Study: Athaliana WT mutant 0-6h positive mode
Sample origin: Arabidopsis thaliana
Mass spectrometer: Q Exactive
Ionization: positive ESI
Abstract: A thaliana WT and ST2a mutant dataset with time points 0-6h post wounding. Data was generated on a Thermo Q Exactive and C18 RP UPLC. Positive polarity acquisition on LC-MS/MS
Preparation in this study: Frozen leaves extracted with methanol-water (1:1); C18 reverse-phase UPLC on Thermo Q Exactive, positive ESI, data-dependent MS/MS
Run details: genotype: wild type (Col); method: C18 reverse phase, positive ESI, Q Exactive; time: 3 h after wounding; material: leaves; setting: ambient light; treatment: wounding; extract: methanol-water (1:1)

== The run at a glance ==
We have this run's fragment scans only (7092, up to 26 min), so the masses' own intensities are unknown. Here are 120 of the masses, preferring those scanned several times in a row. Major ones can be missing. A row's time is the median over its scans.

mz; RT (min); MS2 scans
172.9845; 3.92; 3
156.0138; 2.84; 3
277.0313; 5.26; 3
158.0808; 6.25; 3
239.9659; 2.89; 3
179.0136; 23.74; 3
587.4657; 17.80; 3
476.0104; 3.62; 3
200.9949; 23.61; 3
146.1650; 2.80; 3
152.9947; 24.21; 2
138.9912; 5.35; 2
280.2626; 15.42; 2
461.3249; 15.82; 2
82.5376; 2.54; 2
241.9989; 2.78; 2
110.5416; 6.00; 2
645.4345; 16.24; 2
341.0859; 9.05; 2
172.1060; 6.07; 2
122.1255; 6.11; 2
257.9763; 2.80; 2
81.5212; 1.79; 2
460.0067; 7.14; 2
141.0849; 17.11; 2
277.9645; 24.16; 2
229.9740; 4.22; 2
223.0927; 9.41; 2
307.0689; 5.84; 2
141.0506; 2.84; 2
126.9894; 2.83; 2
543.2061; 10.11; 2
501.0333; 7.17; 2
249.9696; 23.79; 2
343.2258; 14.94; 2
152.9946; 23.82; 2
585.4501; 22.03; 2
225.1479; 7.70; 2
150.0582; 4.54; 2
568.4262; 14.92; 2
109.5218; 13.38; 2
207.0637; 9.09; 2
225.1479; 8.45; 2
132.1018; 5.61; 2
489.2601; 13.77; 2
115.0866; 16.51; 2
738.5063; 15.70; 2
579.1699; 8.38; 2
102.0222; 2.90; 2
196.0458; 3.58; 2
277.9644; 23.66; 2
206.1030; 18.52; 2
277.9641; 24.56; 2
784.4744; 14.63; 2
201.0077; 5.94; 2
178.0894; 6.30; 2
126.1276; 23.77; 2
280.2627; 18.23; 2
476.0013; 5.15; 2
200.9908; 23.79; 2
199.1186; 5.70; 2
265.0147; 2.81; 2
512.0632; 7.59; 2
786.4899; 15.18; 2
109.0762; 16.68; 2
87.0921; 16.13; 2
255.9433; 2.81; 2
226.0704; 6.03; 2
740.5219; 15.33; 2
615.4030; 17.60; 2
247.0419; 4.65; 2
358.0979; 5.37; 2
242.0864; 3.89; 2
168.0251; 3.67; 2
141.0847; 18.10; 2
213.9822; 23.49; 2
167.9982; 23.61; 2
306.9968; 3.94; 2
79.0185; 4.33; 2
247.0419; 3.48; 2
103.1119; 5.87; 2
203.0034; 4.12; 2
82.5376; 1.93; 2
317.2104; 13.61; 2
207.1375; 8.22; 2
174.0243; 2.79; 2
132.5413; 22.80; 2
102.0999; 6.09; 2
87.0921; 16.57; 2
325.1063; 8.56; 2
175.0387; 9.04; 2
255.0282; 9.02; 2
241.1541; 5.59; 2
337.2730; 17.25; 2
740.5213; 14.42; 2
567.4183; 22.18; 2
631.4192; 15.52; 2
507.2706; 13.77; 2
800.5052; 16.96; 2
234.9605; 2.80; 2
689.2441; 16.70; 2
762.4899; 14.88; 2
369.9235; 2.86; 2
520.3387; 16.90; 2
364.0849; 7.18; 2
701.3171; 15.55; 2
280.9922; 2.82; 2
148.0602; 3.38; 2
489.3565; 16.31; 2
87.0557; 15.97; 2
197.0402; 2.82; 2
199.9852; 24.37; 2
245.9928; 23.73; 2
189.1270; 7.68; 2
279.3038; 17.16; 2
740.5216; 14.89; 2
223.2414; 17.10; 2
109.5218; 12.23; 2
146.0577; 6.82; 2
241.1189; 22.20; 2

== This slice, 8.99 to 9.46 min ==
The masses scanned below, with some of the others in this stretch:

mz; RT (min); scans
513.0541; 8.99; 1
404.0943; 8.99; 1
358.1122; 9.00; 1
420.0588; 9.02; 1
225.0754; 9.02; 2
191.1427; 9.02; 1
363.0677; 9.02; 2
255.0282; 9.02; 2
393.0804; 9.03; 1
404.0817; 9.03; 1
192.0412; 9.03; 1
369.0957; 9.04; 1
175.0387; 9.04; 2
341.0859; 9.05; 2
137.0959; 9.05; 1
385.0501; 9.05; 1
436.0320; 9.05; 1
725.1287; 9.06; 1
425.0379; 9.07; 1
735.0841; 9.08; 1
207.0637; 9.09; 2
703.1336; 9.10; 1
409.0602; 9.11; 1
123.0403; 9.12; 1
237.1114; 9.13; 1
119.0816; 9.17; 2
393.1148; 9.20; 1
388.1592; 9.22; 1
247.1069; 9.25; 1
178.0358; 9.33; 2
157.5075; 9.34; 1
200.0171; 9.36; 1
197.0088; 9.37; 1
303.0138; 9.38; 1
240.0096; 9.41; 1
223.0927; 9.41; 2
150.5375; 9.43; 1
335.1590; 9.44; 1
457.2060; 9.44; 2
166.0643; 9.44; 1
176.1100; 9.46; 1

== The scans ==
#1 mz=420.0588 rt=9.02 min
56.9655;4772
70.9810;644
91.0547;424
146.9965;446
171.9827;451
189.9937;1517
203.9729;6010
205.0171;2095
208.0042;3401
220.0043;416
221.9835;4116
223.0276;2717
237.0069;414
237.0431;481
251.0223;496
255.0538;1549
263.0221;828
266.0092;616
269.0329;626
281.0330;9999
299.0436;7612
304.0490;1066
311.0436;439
Reads as metal adduct ion.

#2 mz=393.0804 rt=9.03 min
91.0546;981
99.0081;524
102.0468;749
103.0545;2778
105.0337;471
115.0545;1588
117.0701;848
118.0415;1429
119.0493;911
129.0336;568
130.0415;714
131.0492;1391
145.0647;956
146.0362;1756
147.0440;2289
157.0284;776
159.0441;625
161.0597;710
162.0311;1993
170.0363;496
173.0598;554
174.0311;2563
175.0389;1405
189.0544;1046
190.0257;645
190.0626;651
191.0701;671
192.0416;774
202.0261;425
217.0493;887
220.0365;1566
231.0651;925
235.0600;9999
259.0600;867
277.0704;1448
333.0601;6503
Mass differences fit C2H4O2 to 333.0601. Peaks explained: 235.0600 C12H11O5+, 103.0545 C8H7+. Tentative composition C18H17O10+.

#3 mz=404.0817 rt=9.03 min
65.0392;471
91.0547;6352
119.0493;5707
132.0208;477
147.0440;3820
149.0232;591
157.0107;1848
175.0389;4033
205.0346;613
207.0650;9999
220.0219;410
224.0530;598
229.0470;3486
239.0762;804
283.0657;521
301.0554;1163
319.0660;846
Small ions: 91.0547 C7H7+. Formula candidates: C12H20N3NaO9P+, score 0.49.

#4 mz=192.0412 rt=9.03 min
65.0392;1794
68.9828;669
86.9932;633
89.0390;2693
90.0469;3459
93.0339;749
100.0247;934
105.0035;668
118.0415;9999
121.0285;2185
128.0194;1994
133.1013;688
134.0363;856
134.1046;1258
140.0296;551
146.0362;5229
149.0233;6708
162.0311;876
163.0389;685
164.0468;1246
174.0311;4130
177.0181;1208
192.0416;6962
Mass differences fit H2O to 174.0311, CO to 164.0468, CH2O2 to 146.0362, C2H2O3 to 118.0415. Small ions: 93.0339 C6H5O+, 89.0390 C7H5+, 65.0392 C5H5+.

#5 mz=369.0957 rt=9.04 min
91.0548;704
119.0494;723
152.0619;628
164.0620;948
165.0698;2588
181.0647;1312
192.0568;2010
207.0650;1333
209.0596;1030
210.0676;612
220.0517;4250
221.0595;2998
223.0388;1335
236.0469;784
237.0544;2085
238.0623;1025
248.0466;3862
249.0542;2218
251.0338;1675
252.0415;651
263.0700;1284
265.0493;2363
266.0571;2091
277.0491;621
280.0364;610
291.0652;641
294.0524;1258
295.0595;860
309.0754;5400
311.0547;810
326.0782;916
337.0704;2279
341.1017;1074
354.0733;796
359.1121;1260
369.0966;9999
Mass differences fit CH4O to 337.0704, C2H4O2 to 309.0754, C5H8O4 to 237.0544, C6H10O4 to 223.0388. Peaks explained: 309.0754 C18H13O5+, 221.0595 C15H9O2+. Tentative composition C20H17O7+.

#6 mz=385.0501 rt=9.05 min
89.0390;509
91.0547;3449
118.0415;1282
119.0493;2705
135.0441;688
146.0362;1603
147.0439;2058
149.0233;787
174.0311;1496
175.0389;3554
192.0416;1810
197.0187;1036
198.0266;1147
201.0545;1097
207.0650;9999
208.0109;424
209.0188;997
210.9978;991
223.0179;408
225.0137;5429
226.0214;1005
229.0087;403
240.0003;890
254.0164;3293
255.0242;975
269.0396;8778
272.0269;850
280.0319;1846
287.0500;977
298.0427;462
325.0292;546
Reads as metal adduct ion.

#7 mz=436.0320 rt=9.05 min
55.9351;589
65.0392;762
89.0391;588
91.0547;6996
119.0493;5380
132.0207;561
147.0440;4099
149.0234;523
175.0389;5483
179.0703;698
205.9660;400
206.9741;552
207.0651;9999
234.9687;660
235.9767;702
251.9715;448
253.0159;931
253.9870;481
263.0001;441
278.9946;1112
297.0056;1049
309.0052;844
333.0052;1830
Small ions: 91.0547 C7H7+, 89.0391 C7H5+, 65.0392 C5H5+.

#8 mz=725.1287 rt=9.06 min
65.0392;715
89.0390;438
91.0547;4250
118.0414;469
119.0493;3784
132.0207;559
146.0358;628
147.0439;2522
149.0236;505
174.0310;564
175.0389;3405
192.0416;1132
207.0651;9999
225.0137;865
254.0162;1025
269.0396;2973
Small ions: 91.0547 C7H7+, 65.0392 C5H5+.

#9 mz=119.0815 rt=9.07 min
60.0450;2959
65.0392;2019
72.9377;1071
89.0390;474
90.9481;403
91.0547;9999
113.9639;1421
Tentative composition C4H11N2O2+. Much of the strong signal is not assigned to this ion.

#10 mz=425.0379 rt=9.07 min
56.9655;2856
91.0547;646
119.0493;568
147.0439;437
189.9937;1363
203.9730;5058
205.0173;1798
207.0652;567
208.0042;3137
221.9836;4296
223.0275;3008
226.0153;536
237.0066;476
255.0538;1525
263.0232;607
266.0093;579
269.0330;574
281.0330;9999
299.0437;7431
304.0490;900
Formula candidates: C14H17O13S+, score 0.83. If right, neutral C14H16O13S, [M+H]+. Assuming C14H17O13S+: peaks explained: 281.0330 C9H13O8S+, 223.0275 C7H11O6S+.

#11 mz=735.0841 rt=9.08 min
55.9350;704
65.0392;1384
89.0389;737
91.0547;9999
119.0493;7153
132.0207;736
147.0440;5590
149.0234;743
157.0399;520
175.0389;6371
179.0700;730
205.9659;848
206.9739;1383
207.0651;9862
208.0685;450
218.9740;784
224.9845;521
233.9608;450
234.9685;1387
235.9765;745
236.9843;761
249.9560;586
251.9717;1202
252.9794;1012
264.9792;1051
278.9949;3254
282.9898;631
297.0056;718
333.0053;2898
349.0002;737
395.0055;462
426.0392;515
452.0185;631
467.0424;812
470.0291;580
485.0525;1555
Small ions: 91.0547 C7H7+, 89.0389 C7H5+, 65.0392 C5H5+.

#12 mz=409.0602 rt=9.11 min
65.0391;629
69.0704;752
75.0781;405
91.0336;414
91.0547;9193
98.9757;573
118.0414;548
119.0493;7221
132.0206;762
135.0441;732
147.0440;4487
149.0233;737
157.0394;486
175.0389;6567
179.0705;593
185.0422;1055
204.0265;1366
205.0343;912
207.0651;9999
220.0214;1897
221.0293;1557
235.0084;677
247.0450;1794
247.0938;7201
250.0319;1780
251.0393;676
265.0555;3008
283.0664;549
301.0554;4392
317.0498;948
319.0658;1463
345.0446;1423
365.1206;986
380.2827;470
Probably not a sample metabolite as such: calcium adduct ion, CaC9H20N3O11Na+.

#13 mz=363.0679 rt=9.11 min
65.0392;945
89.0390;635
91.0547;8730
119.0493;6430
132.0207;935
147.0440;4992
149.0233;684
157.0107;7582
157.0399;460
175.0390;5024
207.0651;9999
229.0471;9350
Fragments: 229.0471 C11H10NaO4+, 207.0651 C11H11O4+, 175.0390 C10H7O3+, 157.0107 C4H6NaO5+, 119.0493 C8H7O+, 91.0547 C7H7+. Likely Sinapoyl malate, COc1cc(C=CC(=O)OC(CC(=O)O)C(=O)O)cc(OC)c1O (C15H16O9, [M+Na]+).
Structure candidates for C15H16O9 [M+Na]+, most likely first:
- Sinapoyl malate, COc1cc(C=CC(=O)OC(CC(=O)O)C(=O)O)cc(OC)c1O 71%
- not listed 29%

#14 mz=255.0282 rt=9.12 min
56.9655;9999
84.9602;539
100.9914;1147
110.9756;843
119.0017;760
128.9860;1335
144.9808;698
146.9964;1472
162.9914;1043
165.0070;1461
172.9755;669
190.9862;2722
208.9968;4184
Probably not a sample metabolite as such: calcium adduct ion, CaC8H11N2O5+.

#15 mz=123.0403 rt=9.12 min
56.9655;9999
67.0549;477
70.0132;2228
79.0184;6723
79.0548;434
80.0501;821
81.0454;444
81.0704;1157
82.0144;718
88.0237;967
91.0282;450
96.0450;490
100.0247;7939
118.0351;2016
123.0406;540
Unassigned.

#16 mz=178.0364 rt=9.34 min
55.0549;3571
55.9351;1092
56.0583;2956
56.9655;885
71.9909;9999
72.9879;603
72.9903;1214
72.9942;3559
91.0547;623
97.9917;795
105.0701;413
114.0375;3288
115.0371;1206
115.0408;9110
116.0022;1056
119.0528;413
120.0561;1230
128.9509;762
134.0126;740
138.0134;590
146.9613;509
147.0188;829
Fragments: 119.0528 C5H11OS+, 114.0375 C5H8NS+, 71.9909 C2H2NS+, 55.0549 C4H7+. [M+H]+ of C6H11NOS2; a weak lead is sulforaphane, C[S+]([O-])CCCCN=C=S or something close to it. Much of the strong signal is not assigned to this ion.

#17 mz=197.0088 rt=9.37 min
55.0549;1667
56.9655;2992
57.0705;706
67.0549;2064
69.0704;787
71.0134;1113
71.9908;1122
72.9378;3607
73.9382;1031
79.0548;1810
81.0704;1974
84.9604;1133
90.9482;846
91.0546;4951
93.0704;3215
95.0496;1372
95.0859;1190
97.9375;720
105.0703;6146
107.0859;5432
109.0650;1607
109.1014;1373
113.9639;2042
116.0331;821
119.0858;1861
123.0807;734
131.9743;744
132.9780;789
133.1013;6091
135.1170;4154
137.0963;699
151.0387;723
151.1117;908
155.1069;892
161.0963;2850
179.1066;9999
Small ions: 71.0134 C3H3O2+.

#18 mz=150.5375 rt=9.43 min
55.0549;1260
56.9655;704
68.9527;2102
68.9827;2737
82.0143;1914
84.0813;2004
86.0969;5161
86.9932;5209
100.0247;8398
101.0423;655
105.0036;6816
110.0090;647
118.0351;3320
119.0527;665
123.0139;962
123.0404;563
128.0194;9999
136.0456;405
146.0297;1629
No confident match or formula.

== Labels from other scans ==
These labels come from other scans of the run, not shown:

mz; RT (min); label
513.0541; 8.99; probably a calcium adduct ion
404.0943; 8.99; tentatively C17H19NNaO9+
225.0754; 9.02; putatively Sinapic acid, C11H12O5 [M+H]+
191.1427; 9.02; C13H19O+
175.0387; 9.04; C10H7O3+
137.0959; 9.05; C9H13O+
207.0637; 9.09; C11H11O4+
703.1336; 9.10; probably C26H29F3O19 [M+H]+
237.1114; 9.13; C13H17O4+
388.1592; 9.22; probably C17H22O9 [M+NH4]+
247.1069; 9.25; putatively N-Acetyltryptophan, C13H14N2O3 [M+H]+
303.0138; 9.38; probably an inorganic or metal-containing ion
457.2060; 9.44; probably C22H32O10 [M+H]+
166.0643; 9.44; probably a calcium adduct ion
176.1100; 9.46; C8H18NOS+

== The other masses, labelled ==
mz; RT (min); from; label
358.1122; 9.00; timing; probably [M+NH4]+ of the molecule that gives 363.0677 (likely Sinapoyl malate)
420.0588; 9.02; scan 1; probably a metal adduct ion
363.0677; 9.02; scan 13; likely Sinapoyl malate, C15H16O9 [M+Na]+
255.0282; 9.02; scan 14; probably a calcium adduct ion
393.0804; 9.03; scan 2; tentatively C18H17O10+
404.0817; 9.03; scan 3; unlabelled
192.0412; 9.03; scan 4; unlabelled
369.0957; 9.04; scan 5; tentatively C20H17O7+
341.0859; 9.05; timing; probably [M+H]+ of the molecule that gives 363.0677 (likely Sinapoyl malate)
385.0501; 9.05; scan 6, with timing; probably [M+2Na-H]+ of the molecule that gives 363.0677 (likely Sinapoyl malate)
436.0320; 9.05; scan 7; unlabelled
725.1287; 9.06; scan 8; unlabelled
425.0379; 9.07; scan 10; unlabelled
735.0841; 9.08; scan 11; unlabelled
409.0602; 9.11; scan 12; probably a calcium adduct ion
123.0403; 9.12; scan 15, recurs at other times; unlabelled (perhaps background, or a peak's tail)
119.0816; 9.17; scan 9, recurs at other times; tentatively C4H11N2O2+ (the spectrum may be mixed) (perhaps background, or a peak's tail)
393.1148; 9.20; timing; probably [M+Na]+ of the molecule that gives 388.1592 (C17H22O9)
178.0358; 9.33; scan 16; tentatively sulforaphane or an isomer, C6H11NOS2 [M+H]+ (the spectrum may be mixed)
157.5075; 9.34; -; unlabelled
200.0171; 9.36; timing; probably [M+Na]+ of the molecule that gives 178.0358 (tentatively sulforaphane or an isomer)
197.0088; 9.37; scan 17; unlabelled
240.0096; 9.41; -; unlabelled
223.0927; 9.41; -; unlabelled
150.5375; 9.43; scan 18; unlabelled
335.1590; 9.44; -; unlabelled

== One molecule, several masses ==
- At 9.02 min, 4 masses probably come from one molecule, likely Sinapoyl malate (C15H16O9): 363.0677 [M+Na]+, 341.0859 [M+H]+, 358.1122 [M+NH4]+ and 385.0501 [M+2Na-H]+.
- At 9.22 min, 2 masses probably come from one molecule, C17H22O9: 388.1592 [M+NH4]+ and 393.1148 [M+Na]+.
- At 9.33 min, 2 masses probably come from one molecule, tentatively sulforaphane or an isomer (C6H11NOS2): 178.0358 [M+H]+ and 200.0171 [M+Na]+.